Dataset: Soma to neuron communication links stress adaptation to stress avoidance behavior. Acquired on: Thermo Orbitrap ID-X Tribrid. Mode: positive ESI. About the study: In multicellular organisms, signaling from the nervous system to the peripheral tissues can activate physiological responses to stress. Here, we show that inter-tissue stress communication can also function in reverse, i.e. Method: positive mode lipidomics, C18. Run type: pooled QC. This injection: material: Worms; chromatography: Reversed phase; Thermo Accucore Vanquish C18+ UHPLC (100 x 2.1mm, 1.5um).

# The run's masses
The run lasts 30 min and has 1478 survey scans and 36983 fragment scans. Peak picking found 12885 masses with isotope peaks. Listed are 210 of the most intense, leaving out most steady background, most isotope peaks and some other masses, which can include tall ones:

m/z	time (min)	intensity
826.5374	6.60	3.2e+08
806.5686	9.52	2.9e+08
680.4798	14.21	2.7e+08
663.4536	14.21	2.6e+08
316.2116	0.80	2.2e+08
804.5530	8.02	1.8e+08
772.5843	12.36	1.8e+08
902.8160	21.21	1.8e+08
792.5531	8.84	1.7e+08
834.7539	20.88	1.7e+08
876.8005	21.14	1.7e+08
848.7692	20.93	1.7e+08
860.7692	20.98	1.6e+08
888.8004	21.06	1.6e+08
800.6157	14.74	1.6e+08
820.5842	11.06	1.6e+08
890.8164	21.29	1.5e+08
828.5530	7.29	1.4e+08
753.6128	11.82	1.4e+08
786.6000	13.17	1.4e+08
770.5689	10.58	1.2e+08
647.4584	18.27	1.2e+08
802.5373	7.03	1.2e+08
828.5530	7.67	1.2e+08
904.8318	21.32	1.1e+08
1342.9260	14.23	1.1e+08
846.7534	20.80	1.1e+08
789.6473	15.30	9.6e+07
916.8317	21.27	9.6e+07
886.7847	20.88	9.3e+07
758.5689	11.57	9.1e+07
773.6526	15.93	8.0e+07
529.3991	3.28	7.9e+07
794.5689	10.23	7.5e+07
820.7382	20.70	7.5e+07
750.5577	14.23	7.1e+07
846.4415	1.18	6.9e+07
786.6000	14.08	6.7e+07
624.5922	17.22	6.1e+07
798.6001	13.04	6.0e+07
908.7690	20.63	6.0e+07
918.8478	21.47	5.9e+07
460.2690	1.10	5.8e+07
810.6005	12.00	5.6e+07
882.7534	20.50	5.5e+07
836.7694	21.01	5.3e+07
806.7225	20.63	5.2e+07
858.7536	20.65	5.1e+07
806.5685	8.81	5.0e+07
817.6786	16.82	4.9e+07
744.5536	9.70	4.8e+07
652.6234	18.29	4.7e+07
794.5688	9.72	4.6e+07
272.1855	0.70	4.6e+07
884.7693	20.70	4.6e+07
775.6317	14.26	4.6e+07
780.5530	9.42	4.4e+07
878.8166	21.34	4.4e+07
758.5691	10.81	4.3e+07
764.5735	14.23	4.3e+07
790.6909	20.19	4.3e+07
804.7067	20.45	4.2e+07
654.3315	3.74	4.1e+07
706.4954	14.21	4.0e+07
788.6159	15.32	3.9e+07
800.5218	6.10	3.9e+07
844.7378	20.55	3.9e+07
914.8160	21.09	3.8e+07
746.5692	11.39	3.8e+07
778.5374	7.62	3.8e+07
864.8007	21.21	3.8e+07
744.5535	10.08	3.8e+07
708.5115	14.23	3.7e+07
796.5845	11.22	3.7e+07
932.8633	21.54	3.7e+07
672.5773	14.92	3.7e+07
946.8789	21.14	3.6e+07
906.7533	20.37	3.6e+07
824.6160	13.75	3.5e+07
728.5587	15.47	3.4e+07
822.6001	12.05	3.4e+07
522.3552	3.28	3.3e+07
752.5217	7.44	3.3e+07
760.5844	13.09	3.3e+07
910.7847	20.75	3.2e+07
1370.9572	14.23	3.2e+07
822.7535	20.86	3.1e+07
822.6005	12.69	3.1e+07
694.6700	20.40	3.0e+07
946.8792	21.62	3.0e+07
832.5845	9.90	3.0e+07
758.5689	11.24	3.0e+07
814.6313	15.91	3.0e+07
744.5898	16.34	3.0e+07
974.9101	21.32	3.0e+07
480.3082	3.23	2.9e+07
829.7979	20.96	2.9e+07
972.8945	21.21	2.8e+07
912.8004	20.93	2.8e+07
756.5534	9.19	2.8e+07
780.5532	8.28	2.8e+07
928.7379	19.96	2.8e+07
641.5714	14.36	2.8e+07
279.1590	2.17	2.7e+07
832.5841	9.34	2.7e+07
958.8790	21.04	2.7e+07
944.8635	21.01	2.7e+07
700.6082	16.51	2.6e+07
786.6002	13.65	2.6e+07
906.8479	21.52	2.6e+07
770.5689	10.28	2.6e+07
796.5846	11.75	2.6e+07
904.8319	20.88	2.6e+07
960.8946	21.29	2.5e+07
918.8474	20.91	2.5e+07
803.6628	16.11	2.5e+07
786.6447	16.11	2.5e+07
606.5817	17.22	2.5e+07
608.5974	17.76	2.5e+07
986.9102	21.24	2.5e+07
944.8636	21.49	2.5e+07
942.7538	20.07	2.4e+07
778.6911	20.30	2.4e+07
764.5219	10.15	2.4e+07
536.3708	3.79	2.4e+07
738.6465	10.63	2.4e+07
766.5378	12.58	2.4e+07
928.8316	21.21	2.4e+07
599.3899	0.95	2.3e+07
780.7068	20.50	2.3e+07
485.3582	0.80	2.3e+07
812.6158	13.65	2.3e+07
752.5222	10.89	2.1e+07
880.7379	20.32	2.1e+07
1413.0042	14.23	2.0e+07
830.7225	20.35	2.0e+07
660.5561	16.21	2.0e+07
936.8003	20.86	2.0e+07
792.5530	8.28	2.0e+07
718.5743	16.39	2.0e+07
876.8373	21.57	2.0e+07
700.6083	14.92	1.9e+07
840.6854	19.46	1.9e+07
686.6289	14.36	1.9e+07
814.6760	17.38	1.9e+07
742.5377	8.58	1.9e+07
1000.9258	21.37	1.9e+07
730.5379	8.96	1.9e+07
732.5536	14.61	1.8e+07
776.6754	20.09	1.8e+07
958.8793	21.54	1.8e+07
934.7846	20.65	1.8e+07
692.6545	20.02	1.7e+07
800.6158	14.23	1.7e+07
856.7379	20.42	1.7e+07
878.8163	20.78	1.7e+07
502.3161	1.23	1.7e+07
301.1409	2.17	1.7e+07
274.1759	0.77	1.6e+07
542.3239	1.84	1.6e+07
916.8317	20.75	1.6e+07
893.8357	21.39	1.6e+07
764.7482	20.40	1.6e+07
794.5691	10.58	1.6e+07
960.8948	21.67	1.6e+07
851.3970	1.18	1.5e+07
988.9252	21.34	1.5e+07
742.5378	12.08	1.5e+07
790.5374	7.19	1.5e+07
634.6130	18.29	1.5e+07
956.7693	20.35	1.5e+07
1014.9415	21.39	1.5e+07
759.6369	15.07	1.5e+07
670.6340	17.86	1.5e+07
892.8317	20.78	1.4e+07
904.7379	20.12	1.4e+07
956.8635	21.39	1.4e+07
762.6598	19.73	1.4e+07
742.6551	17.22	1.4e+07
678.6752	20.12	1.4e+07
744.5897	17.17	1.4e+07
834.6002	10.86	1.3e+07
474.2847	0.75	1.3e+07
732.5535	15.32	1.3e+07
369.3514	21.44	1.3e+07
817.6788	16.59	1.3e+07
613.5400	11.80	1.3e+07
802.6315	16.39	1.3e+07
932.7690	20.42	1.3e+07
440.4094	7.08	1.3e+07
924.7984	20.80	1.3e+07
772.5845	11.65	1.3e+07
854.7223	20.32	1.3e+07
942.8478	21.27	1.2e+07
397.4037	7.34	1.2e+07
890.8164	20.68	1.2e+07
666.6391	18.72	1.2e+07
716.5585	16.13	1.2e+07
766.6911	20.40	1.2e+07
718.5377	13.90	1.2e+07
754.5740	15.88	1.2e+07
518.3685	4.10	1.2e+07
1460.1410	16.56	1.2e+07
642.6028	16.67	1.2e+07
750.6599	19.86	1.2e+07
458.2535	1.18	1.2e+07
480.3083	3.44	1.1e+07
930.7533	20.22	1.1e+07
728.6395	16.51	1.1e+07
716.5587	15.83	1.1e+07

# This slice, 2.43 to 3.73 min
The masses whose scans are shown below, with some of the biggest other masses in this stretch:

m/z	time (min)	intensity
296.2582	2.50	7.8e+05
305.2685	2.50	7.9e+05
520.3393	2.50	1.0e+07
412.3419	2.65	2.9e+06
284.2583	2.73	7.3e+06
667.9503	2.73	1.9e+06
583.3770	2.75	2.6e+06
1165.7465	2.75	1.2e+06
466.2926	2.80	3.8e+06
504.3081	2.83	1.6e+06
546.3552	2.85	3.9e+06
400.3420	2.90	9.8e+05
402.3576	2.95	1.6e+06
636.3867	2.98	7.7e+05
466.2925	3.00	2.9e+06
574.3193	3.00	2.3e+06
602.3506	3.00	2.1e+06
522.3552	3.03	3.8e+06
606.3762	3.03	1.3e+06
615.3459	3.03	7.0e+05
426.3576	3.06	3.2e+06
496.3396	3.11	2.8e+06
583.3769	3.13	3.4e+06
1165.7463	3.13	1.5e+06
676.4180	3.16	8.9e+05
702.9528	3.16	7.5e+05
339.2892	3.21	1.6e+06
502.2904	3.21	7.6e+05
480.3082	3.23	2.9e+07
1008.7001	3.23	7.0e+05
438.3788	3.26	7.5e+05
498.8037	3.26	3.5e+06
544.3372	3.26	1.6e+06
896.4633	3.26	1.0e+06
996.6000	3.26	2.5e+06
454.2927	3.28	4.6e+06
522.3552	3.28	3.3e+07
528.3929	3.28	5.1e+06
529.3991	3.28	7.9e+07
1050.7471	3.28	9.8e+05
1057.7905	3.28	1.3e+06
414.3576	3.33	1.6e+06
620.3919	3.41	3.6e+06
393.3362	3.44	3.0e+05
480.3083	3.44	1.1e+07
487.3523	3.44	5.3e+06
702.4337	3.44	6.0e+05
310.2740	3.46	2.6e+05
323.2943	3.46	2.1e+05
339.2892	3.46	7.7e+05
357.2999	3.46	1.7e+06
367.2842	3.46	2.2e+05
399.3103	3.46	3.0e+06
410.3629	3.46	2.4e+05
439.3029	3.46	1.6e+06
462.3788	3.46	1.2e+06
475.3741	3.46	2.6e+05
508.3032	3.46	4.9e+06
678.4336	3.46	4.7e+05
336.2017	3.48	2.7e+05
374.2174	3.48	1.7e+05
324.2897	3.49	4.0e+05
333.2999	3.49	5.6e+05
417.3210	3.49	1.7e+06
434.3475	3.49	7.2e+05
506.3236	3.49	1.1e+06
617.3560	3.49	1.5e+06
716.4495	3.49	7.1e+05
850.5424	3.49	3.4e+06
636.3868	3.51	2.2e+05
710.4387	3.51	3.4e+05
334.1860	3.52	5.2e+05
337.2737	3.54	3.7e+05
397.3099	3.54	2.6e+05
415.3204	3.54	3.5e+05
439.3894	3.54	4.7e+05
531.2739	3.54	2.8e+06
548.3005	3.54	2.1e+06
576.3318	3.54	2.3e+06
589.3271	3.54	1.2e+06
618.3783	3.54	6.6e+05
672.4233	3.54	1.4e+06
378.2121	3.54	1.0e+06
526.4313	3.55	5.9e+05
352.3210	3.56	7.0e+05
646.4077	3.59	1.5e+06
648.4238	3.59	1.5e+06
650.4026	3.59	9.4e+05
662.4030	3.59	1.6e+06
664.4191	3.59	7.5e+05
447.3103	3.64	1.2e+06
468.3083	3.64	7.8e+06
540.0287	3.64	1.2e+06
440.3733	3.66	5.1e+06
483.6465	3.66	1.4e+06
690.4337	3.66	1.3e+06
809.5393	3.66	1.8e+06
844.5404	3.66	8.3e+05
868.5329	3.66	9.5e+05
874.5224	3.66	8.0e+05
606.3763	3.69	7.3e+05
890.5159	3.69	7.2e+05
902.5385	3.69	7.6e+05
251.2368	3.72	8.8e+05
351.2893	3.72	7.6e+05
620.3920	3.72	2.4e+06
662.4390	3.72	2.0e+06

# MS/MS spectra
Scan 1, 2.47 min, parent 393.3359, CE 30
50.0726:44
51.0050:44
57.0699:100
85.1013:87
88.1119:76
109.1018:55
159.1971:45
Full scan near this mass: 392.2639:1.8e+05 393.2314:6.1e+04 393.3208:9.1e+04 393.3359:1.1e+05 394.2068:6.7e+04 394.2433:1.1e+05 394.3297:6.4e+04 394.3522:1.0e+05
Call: Tentative composition C25H45O3+. A better scan would help confirm this. Confidence 0.79. The spectrum may be mixed.
Peak assignments:
57.0699 C4H9+
85.1013 C6H13+
109.1018 C8H13+
Candidates for C25H44O3 [M+H]+, with the chance of each:
6% CCC(C)(C)CCCCCCc1c(O)cc(CCCCC(C)(C)C)c(O)c1O
4% CCC(C)(C)CCCCCCc1c(O)c(O)cc(CCCCC(C)(C)C)c1O
3% CCC(C)(C)CCCCCCc1cc(O)c(CCCCC(C)(C)C)c(O)c1O
87% not listed

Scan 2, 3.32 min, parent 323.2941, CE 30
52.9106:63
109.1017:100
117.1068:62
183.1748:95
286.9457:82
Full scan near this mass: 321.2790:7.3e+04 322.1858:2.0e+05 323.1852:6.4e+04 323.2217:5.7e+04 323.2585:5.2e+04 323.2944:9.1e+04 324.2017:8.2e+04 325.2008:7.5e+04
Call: Tentative composition C21H39O2+. Some main peaks are unassigned, so the spectrum may be mixed. The spectrum may be mixed.

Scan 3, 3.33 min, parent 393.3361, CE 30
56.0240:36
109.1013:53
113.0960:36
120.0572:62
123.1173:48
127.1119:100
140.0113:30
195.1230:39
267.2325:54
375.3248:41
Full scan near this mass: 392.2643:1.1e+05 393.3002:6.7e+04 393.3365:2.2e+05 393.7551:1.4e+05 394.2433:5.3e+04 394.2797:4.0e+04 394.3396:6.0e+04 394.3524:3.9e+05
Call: Tentative composition C25H45O3+. Confidence 0.62.
Peak assignments:
109.1013 C8H13+
113.0960 C7H13O+
120.0572 C8H8O+•
123.1173 C9H15+
127.1119 C8H15O+
375.3248 C25H43O2+ loss of H2O

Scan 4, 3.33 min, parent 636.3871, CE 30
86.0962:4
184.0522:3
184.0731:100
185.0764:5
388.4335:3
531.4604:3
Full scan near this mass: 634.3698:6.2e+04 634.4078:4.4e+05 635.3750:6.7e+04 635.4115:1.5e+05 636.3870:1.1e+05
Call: Tentative composition C31H59NO10P+.
Peak assignments:
86.0962 C5H12N+
184.0731 C5H15NO4P+

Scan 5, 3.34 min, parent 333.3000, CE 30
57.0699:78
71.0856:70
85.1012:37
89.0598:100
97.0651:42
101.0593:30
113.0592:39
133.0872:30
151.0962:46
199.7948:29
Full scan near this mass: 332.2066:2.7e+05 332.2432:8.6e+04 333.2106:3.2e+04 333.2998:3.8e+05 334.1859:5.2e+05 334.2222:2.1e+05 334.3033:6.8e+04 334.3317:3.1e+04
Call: Tentatively 2-[2-(2-tridecoxyethoxy)ethoxy]ethanol, CCCCCCCCCCCCCOCCOCCOCCO or a related isomer (C19H40O4, [M+H]+). Confidence 0.60.
Peak assignments:
57.0699 C4H9+
71.0856 C5H11+
85.1012 C6H13+
97.0651 C6H9O+
101.0593 C5H9O2+
113.0592 C6H9O2+
151.0962 C6H15O4+

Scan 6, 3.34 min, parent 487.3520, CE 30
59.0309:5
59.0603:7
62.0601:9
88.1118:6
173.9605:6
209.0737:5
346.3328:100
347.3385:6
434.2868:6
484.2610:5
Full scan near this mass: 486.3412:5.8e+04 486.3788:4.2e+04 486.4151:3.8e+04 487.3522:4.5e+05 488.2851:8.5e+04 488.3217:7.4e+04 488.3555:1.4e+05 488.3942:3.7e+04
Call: Losses from the precursor: C2H8NO4P to 346.3328. Fragments with one fitting formula: 88.1118 C5H14N+, 62.0601 C2H8NO+, 59.0603 C2H7N2+. Candidate ion formulas, none certain: C29H47N2O4+ 0.18. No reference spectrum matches.

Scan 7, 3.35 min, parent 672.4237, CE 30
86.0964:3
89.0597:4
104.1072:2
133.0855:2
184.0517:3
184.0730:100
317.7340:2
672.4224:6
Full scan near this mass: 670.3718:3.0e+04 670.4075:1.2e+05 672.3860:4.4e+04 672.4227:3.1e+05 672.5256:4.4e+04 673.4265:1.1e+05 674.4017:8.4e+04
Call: Likely formula C35H62NO9P ([M+H]+, ion C35H63NO9P+). Confidence 0.85.
Peak assignments:
184.0730 C5H15NO4P+
672.4224 precursor

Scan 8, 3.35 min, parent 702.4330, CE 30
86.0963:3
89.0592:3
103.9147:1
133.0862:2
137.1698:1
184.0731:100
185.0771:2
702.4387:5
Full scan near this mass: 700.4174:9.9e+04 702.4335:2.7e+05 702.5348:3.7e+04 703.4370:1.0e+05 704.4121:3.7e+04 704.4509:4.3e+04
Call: A weak lead: PS 30:3, C36H64NO10P, [M+H]+. Confidence 0.54.
Peak assignments:
184.0731 C5H15NO4P+
702.4387 precursor

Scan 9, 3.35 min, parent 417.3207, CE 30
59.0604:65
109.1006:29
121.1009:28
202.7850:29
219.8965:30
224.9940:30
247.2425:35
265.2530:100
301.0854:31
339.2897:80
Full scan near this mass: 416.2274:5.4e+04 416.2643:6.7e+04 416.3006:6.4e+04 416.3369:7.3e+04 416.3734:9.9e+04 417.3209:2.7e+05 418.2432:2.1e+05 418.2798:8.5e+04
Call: Likely formula C23H44O6 ([M+H]+, ion C23H45O6+). A better scan would help confirm this. Confidence 0.93.
Peak assignments:
109.1006 C8H13+
121.1009 C9H13+
265.2530 C18H33O+
339.2897 C21H39O3+ loss of C2H6O3

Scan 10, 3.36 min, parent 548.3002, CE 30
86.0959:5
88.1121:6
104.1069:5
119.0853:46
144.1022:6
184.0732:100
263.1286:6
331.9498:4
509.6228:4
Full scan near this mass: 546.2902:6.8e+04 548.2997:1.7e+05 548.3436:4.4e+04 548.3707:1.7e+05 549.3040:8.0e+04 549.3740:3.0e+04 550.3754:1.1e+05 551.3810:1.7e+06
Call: Candidate ion formulas, none certain: C33H42NO6+ 0.75. Under C33H42NO6+: assigned ions: 144.1022 C7H14NO2+, 119.0853 C9H11+, 104.1069 C5H14NO+, 88.1121 C5H14N+, 86.0959 C5H12N+. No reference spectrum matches. The spectrum may be mixed.

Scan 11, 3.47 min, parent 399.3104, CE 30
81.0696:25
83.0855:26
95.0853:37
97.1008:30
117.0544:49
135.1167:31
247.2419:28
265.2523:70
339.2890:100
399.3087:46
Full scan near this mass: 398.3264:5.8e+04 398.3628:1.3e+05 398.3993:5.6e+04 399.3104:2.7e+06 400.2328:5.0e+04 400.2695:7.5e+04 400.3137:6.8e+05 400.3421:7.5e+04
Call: Tentative composition C23H43O5+.
Peak assignments:
81.0696 C6H9+
83.0855 C6H11+
95.0853 C7H11+
97.1008 C7H13+
117.0544 C5H9O3+
135.1167 C10H15+
247.2419 C18H31+
265.2523 C18H33O+
339.2890 C21H39O3+ loss of C2H4O2
399.3087 precursor

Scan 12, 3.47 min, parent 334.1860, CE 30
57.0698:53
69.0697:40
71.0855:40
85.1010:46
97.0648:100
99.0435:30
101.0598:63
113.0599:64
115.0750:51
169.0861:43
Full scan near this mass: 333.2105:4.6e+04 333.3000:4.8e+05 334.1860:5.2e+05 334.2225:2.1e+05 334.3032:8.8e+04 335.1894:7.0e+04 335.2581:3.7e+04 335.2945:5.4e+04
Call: The ion is C15H28NO7+. A better scan would help confirm this. Confidence 0.93.
Peak assignments:
57.0698 C4H9+
69.0697 C5H9+
71.0855 C5H11+
85.1010 C6H13+
97.0648 C6H9O+
99.0435 C5H7O2+
101.0598 C5H9O2+
113.0599 C6H9O2+
115.0750 C6H11O2+
169.0861 C9H13O3+

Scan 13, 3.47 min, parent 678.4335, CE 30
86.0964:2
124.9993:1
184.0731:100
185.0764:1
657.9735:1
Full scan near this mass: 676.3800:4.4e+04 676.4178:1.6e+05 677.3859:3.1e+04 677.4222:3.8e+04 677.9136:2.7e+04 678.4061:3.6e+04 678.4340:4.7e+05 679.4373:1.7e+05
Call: Candidate ion formulas, none certain: C34H65NO10P+ 0.82. Top candidate: [M+H]+ of C34H64NO10P. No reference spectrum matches.

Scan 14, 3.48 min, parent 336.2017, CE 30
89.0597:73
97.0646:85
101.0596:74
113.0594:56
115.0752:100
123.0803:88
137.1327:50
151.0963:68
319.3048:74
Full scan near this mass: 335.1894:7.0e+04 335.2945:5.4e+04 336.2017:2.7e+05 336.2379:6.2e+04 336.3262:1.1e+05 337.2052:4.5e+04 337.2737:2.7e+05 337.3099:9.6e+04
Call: Likely formula C15H26O7 ([M+NH4]+, ion C15H30NO7+). A better scan would help confirm this. Confidence 0.70.
Peak assignments:
89.0597 C4H9O2+
97.0646 C6H9O+
101.0596 C5H9O2+
113.0594 C6H9O2+
115.0752 C6H11O2+
123.0803 C8H11O+
137.1327 C10H17+
151.0963 C6H15O4+

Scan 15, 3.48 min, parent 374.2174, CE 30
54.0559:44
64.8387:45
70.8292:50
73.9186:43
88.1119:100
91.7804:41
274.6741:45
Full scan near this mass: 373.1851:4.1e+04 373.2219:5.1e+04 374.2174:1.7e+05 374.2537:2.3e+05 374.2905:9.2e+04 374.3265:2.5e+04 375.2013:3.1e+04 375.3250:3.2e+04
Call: Tentative composition C18H32NO7+. A better scan would help confirm this. Some main peaks are unassigned, so the spectrum may be mixed. The spectrum may be mixed.

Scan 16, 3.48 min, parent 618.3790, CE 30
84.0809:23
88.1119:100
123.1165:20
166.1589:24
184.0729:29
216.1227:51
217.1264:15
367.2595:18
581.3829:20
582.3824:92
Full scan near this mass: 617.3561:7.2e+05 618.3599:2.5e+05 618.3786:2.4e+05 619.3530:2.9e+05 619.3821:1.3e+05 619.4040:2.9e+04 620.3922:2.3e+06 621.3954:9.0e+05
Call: Fragments with one fitting formula: 166.1589 C11H20N+, 123.1165 C9H15+, 88.1119 C5H14N+, 84.0809 C5H10N+. Possible markers: 84.0809 (lysine or pipecolate immonium). No confident formula. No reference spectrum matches. The spectrum may be mixed.

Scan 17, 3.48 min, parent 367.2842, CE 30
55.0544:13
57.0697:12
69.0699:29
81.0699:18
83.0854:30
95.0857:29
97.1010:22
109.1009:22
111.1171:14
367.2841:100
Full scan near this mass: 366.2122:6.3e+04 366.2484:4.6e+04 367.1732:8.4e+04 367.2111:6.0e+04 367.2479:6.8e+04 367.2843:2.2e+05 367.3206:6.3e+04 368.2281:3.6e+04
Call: The ion is C22H39O4+. Confidence 1.00.
Peak assignments:
55.0544 C4H7+
57.0697 C4H9+
69.0699 C5H9+
81.0699 C6H9+
83.0854 C6H11+
95.0857 C7H11+
97.1010 C7H13+
109.1009 C8H13+
111.1171 C8H15+
367.2841 precursor

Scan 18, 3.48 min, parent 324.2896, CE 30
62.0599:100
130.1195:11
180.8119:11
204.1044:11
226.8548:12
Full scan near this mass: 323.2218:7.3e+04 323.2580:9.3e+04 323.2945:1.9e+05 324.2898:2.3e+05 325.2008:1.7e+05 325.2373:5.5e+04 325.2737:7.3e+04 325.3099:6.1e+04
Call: [M+H]+ of NAE 18:2, C20H37NO2 (rule-based lipid annotation).
Peak assignments:
62.0599 C2H8NO+

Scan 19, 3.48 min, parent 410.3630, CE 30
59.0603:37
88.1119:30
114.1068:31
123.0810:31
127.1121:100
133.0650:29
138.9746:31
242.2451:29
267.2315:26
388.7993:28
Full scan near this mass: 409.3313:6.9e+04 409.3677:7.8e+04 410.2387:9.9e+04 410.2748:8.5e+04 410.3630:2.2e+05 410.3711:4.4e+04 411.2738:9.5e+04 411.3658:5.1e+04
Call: Tentative composition C25H48NO3+. A better scan would help confirm this. Confidence 0.73. The spectrum may be mixed.
Peak assignments:
88.1119 C5H14N+
123.0810 C8H11O+
127.1121 C8H15O+
133.0650 C9H9O+
267.2315 C17H31O2+

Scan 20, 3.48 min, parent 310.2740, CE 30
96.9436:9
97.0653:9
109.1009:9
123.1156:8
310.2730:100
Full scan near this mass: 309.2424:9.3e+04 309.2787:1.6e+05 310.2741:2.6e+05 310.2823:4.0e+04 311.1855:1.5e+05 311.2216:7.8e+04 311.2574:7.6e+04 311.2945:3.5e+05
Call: The ion is C19H36NO2+. Confidence 0.99.
Peak assignments:
97.0653 C6H9O+
109.1009 C8H13+
123.1156 C9H15+
310.2730 precursor

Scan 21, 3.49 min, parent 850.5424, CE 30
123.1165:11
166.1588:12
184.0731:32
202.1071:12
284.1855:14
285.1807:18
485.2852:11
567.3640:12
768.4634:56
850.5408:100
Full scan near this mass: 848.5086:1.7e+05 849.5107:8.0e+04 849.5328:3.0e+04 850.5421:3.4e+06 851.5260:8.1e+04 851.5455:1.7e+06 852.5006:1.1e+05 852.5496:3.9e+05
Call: Fragments with one fitting formula: 166.1588 C11H20N+, 123.1165 C9H15+. No confident formula. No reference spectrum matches.

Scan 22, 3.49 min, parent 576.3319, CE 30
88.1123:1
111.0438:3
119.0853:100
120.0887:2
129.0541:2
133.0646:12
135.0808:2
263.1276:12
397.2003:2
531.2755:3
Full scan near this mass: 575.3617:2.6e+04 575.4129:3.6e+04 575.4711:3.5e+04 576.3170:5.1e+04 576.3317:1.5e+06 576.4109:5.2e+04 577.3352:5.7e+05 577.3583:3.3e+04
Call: Candidate ion formulas, none certain: C35H46NO6+ 0.79. Under C35H46NO6+: fragments: 263.1276 C15H19O4+, 133.0646 C9H9O+, 119.0853 C9H11+. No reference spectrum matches.

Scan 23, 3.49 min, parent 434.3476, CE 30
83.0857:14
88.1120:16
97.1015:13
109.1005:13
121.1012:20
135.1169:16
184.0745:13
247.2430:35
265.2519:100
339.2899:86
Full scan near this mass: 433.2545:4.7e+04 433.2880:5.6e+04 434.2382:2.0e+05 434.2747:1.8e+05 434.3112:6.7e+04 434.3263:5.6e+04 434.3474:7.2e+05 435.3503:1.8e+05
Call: Appears at about the same time as scan 9, and together they fit one molecule, C23H44O6, as [M+H]+ there and [M+NH4]+ here. That would make the ion C23H48NO6+.

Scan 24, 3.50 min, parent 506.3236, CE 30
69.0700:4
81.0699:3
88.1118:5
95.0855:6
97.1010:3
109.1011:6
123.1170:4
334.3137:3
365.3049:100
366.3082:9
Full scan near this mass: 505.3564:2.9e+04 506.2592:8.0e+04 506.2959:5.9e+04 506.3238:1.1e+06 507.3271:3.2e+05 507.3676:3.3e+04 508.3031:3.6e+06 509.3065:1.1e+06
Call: [M+H]+ of LPE 20:2, C25H48NO7P (rule-based lipid annotation). Double-bond position and branching are not determined.
Peak assignments:
69.0700 C5H9+
88.1118 C5H14N+
95.0855 C7H11+
109.1011 C8H13+
365.3049 C23H41O3+

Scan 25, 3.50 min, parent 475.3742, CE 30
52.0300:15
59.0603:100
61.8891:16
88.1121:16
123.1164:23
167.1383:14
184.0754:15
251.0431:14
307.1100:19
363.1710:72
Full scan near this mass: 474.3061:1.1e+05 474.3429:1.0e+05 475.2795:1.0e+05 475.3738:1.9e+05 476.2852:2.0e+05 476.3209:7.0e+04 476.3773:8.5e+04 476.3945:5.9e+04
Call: Tentative composition C25H51N2O6+. This ion alone may not settle the call. The spectrum may be mixed.

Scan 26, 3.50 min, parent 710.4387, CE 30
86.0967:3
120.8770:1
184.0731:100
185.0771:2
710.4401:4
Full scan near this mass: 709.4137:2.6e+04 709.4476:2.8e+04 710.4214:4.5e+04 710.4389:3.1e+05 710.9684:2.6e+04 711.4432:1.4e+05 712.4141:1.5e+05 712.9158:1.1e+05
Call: A weak lead: PS O-32:6, C38H64NO9P, [M+H]+. A better scan would help confirm this. Confidence 0.67.
Peak assignments:
184.0731 C5H15NO4P+
710.4401 precursor

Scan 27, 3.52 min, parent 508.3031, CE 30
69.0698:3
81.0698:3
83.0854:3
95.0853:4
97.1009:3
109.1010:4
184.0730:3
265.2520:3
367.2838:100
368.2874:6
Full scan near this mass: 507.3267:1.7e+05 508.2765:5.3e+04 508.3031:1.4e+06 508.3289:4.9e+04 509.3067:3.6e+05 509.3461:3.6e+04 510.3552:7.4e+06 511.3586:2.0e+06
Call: The ion is C24H47NO8P+. Confidence 1.00.
Peak assignments:
95.0853 C7H11+
367.2838 C22H39O4+

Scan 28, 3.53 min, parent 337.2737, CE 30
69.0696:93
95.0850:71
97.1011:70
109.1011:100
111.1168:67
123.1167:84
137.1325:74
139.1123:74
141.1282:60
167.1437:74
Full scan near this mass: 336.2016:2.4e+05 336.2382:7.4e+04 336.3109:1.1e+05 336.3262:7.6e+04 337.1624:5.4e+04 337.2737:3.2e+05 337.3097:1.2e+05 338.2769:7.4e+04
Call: The ion is C21H37O3+. Possibly formed in the source. Confidence 0.95.
Peak assignments:
69.0696 C5H9+
95.0850 C7H11+
97.1011 C7H13+
109.1011 C8H13+
111.1168 C8H15+
123.1167 C9H15+
137.1325 C10H17+
139.1123 C9H15O+
167.1437 C11H19O+

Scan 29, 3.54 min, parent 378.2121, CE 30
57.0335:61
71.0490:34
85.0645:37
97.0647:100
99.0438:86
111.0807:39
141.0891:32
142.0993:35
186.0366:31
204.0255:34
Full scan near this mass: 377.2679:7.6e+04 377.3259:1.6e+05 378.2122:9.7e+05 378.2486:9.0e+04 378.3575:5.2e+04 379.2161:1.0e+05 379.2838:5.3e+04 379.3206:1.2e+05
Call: Likely formula C17H28O8 ([M+NH4]+, ion C17H32NO8+). A better scan would help confirm this. Confidence 0.86.
Peak assignments:
57.0335 C3H5O+
71.0490 C4H7O+
85.0645 C5H9O+
97.0647 C6H9O+
99.0438 C5H7O2+
111.0807 C7H11O+
204.0255 C7H8O7+•
Candidates for C17H28O8 [M+NH4]+, with the chance of each:
34% C(OCC(COCC1CO1)(COCC1CO1)COCC1CO1)C1CO1
5% CCC(=O)OCC(COC(=O)CC)(COC(=O)CC)COC(=O)CC
61% not listed

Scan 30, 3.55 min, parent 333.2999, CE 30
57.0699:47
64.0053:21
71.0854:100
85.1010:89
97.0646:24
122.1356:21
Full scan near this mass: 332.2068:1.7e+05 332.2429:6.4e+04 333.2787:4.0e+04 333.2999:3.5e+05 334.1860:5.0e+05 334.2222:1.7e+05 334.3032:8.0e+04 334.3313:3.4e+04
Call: Tentatively 2-[2-(2-tridecoxyethoxy)ethoxy]ethanol, CCCCCCCCCCCCCOCCOCCOCCO or a related isomer (C19H40O4, [M+H]+). Confidence 0.57. Class: Organooxygen compounds.
Peak assignments:
57.0699 C4H9+
71.0854 C5H11+
85.1010 C6H13+
97.0646 C6H9O+

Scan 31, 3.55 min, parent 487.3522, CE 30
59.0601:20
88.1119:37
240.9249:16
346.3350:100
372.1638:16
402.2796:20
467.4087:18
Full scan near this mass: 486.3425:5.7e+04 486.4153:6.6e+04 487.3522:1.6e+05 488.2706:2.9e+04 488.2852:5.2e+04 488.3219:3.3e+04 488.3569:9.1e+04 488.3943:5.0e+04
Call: Fragments with one fitting formula: 88.1119 C5H14N+, 59.0601 C2H7N2+. No confident formula. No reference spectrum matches.

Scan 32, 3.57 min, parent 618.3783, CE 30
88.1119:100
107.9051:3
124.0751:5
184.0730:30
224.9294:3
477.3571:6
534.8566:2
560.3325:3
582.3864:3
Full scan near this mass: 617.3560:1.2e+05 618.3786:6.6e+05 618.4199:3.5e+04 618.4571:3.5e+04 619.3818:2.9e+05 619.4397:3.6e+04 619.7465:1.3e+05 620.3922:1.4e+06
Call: Tentative composition C31H57NO9P+. A better scan would help confirm this. Confidence 0.68.
Peak assignments:
88.1119 C5H14N+
124.0751 C7H10NO+
184.0730 C5H15NO4P+
477.3571 C29H49O5+

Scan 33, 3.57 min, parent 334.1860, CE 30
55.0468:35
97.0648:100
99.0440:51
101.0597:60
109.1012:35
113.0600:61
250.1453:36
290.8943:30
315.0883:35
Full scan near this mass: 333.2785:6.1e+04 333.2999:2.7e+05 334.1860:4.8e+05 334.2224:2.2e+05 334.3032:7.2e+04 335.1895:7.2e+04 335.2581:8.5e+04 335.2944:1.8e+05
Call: Tentative composition C15H28NO7+. A better scan would help confirm this. Confidence 0.88.
Peak assignments:
97.0648 C6H9O+
99.0440 C5H7O2+
101.0597 C5H9O2+
109.1012 C8H13+
113.0600 C6H9O2+

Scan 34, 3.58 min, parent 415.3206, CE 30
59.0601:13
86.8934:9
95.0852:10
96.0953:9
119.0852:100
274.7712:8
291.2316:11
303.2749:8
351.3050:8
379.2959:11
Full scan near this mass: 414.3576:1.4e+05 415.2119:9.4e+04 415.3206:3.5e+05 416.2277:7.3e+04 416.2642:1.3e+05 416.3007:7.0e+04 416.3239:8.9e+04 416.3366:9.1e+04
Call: Tentative composition C27H43O3+. Confidence 0.66.
Peak assignments:
95.0852 C7H11+
119.0852 C9H11+
291.2316 C19H31O2+
351.3050 C26H39+ loss of CH2O2 + H2O

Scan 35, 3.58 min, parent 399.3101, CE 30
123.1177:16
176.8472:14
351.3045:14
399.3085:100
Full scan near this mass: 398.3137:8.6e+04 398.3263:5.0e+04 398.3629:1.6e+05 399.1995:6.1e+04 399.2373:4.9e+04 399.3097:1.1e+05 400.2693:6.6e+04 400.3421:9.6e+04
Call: The ion is C23H43O5+. A better scan would help confirm this. The spectrum may be mixed.

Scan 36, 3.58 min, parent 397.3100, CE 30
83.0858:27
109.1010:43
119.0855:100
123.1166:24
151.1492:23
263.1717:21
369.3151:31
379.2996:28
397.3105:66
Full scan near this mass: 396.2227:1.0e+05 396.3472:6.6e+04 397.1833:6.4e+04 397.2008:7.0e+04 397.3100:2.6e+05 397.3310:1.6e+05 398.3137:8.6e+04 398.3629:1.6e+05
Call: The ion is C27H41O2+. Confidence 0.92.
Peak assignments:
83.0858 C6H11+
109.1010 C8H13+
119.0855 C9H11+
123.1166 C9H15+
369.3151 C26H41O+ loss of CO
379.2996 C27H39O+ loss of H2O
397.3105 precursor

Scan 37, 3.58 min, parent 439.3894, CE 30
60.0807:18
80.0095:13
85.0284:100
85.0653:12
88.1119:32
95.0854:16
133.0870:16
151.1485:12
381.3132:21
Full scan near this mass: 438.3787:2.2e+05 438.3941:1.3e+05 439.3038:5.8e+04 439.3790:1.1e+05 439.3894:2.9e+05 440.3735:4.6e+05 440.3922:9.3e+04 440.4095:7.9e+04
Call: Tentative composition C26H51N2O3+. This ion alone may not settle the call. Confidence 0.88. The spectrum may be mixed.
Peak assignments:
60.0807 C3H10N+
85.0284 C4H5O2+
85.0653 C5H9O+
88.1119 C5H14N+
95.0854 C7H11+
151.1485 C11H19+

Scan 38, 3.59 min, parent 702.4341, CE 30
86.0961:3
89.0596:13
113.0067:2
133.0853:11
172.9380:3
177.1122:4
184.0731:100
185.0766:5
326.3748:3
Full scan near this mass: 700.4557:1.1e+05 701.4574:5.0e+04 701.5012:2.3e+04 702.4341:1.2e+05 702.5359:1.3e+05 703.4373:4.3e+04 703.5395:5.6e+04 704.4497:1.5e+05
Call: A weak lead: PS 30:3, C36H64NO10P, [M+H]+. Confidence 0.54. The spectrum may be mixed.
Peak assignments:
184.0731 C5H15NO4P+

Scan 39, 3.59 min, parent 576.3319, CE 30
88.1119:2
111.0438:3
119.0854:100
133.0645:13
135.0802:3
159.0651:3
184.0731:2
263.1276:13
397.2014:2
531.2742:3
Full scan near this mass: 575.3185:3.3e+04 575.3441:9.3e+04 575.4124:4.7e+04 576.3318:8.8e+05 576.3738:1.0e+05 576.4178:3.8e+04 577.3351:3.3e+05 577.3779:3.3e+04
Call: Candidate ion formulas, none certain: C35H46NO6+ 0.83. Under C35H46NO6+: assigned product ions: 263.1276 C15H19O4+, 133.0645 C9H9O+, 119.0854 C9H11+. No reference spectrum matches.

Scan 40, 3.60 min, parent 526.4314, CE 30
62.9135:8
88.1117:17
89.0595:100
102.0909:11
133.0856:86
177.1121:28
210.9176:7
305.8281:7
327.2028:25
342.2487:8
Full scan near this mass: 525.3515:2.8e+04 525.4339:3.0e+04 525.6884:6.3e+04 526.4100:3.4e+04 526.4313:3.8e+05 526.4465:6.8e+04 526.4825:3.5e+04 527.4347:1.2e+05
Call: Likely formula C27H56O8 ([M+NH4]+, ion C27H60NO8+). Confidence 0.96.
Candidates for C27H56O8 [M+NH4]+, with the chance of each:
19% CCCCCCCCCCCCCOCCOCCOCCOCCOCCOCCOCCO
10% CCCCCCCCCCCC(C)OCCOCCOCCOCCOCCOCCOCCO (in silico)
71% not listed

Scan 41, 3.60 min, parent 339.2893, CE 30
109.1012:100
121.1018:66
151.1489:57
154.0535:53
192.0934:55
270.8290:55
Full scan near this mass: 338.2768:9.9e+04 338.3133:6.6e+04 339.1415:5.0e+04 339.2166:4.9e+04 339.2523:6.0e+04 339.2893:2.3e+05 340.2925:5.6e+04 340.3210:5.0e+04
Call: Tentative composition C21H39O3+. Possibly formed in the source.

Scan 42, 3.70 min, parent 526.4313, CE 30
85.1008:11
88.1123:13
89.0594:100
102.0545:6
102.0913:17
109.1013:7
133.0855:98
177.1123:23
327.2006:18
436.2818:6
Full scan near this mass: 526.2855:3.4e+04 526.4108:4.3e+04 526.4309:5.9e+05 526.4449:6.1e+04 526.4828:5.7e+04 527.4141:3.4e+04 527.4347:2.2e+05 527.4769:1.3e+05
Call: Likely formula C27H56O8 ([M+NH4]+, ion C27H60NO8+). Confidence 0.96.
Peak assignments:
85.1008 C6H13+
109.1013 C8H13+
327.2006 C14H31O8+
Candidates for C27H56O8 [M+NH4]+, with the chance of each:
19% CCCCCCCCCCCCCOCCOCCOCCOCCOCCOCCOCCO
10% CCCCCCCCCCCC(C)OCCOCCOCCOCCOCCOCCOCCO (in silico)
71% not listed

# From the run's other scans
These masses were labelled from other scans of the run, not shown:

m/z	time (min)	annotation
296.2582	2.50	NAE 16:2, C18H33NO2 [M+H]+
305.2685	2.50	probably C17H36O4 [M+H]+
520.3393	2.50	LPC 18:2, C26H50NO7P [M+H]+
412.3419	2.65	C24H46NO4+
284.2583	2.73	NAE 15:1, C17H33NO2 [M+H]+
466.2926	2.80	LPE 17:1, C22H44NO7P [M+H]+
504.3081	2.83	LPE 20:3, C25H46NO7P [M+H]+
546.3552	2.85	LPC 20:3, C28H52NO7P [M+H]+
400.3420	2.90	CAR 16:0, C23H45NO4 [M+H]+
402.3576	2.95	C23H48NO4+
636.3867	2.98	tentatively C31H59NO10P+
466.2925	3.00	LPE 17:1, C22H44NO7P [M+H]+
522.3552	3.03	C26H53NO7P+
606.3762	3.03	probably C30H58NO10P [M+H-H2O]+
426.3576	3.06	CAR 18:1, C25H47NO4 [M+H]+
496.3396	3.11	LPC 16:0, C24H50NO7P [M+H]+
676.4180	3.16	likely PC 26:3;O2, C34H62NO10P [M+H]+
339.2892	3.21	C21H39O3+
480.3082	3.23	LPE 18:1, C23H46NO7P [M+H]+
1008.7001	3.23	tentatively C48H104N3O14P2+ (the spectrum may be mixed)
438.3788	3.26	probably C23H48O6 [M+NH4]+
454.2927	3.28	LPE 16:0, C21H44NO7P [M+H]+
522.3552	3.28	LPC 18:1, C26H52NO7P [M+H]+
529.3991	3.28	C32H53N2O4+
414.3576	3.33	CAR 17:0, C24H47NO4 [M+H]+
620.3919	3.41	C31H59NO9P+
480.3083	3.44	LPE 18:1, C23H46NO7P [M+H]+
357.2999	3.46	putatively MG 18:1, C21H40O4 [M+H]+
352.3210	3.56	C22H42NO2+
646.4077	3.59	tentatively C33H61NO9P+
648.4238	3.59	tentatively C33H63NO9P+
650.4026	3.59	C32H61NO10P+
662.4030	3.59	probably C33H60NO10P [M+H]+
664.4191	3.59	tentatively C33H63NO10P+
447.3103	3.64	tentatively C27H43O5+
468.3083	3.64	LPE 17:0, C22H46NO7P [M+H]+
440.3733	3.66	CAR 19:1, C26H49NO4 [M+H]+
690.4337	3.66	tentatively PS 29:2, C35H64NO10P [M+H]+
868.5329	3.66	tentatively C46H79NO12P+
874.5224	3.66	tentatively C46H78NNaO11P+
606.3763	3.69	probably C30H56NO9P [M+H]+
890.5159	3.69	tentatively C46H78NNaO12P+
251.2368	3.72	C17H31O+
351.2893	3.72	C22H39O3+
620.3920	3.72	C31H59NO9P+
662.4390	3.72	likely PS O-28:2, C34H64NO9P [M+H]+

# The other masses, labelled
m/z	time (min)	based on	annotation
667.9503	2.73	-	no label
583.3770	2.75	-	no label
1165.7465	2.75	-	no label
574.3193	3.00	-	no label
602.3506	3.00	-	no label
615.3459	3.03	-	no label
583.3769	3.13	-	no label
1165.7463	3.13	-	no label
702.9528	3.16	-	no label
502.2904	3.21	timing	probably [M+Na]+ of the molecule that gives 480.3082 (LPE 18:1)
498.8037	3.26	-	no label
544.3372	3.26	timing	probably [M+Na]+ of the molecule that gives 522.3552 (LPC 18:1)
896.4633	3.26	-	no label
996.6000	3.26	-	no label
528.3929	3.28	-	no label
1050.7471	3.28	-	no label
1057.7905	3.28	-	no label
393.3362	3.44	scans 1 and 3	tentatively C25H45O3+ (the spectrum may be mixed)
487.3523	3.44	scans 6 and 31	no label
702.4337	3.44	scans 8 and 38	tentatively PS 30:3, C36H64NO10P [M+H]+
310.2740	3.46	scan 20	C19H36NO2+
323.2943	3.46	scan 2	tentatively C21H39O2+ (the spectrum may be mixed)
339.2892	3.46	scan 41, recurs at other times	tentatively C21H39O3+ (perhaps background, or a peak's tail)
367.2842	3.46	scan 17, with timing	C22H39O4+, probably an in-source fragment of the molecule that gives 508.3032 (C24H47NO8P+)
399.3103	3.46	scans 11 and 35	tentatively C23H43O5+
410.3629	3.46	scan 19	tentatively C25H48NO3+ (the spectrum may be mixed)
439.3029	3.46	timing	probably [M+Na]+ of the molecule that gives 417.3210 (C23H44O6)
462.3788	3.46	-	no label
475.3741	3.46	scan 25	tentatively C25H51N2O6+ (the spectrum may be mixed)
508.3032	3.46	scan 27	C24H47NO8P+
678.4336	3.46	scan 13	no label
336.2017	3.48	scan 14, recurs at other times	probably C15H26O7 [M+NH4]+ (perhaps background, or a peak's tail)
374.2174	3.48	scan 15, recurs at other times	tentatively C18H32NO7+ (the spectrum may be mixed) (perhaps background, or a peak's tail)
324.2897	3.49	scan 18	NAE 18:2, C20H37NO2 [M+H]+
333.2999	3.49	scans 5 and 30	tentatively 2-[2-(2-tridecoxyethoxy)ethoxy]ethanol or an isomer, C19H40O4 [M+H]+, usually a lab contaminant
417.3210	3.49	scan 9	probably C23H44O6 [M+H]+
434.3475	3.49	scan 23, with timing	probably [M+NH4]+ of the molecule that gives 417.3210 (C23H44O6)
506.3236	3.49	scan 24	LPE 20:2, C25H48NO7P [M+H]+
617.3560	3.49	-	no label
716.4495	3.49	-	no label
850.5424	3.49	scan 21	no label
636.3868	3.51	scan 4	tentatively C31H59NO10P+
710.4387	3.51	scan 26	tentatively PS O-32:6, C38H64NO9P [M+H]+
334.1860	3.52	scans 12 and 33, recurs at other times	probably C15H28NO7+ (perhaps background, or a peak's tail)
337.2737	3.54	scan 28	C21H37O3+
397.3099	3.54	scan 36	C27H41O2+
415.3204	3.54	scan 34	tentatively C27H43O3+
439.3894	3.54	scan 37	tentatively C26H51N2O3+ (the spectrum may be mixed)
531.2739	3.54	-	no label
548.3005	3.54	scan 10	no label
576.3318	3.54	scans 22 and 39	no label
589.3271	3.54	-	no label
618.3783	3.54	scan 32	tentatively C31H57NO9P+
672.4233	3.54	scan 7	probably C35H62NO9P [M+H]+
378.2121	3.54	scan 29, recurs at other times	probably C17H28O8 [M+NH4]+ (perhaps background, or a peak's tail)
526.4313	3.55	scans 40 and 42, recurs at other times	probably C27H56O8 [M+NH4]+ (perhaps background, or a peak's tail)
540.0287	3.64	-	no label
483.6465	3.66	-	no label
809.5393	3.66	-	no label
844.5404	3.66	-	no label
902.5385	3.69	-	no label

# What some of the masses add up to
- At 3.23 min, 2 masses probably come from one molecule, LPE 18:1 (C23H46NO7P): 480.3082 [M+H]+ and 502.2904 [M+Na]+.
- At 3.28 min, 2 masses probably come from one molecule, LPC 18:1 (C26H52NO7P): 522.3552 [M+H]+ and 544.3372 [M+Na]+.
- At 3.49 min, 3 masses probably come from one molecule, C23H44O6: 417.3210 [M+H]+, 439.3029 [M+Na]+ and 434.3475 [M+NH4]+.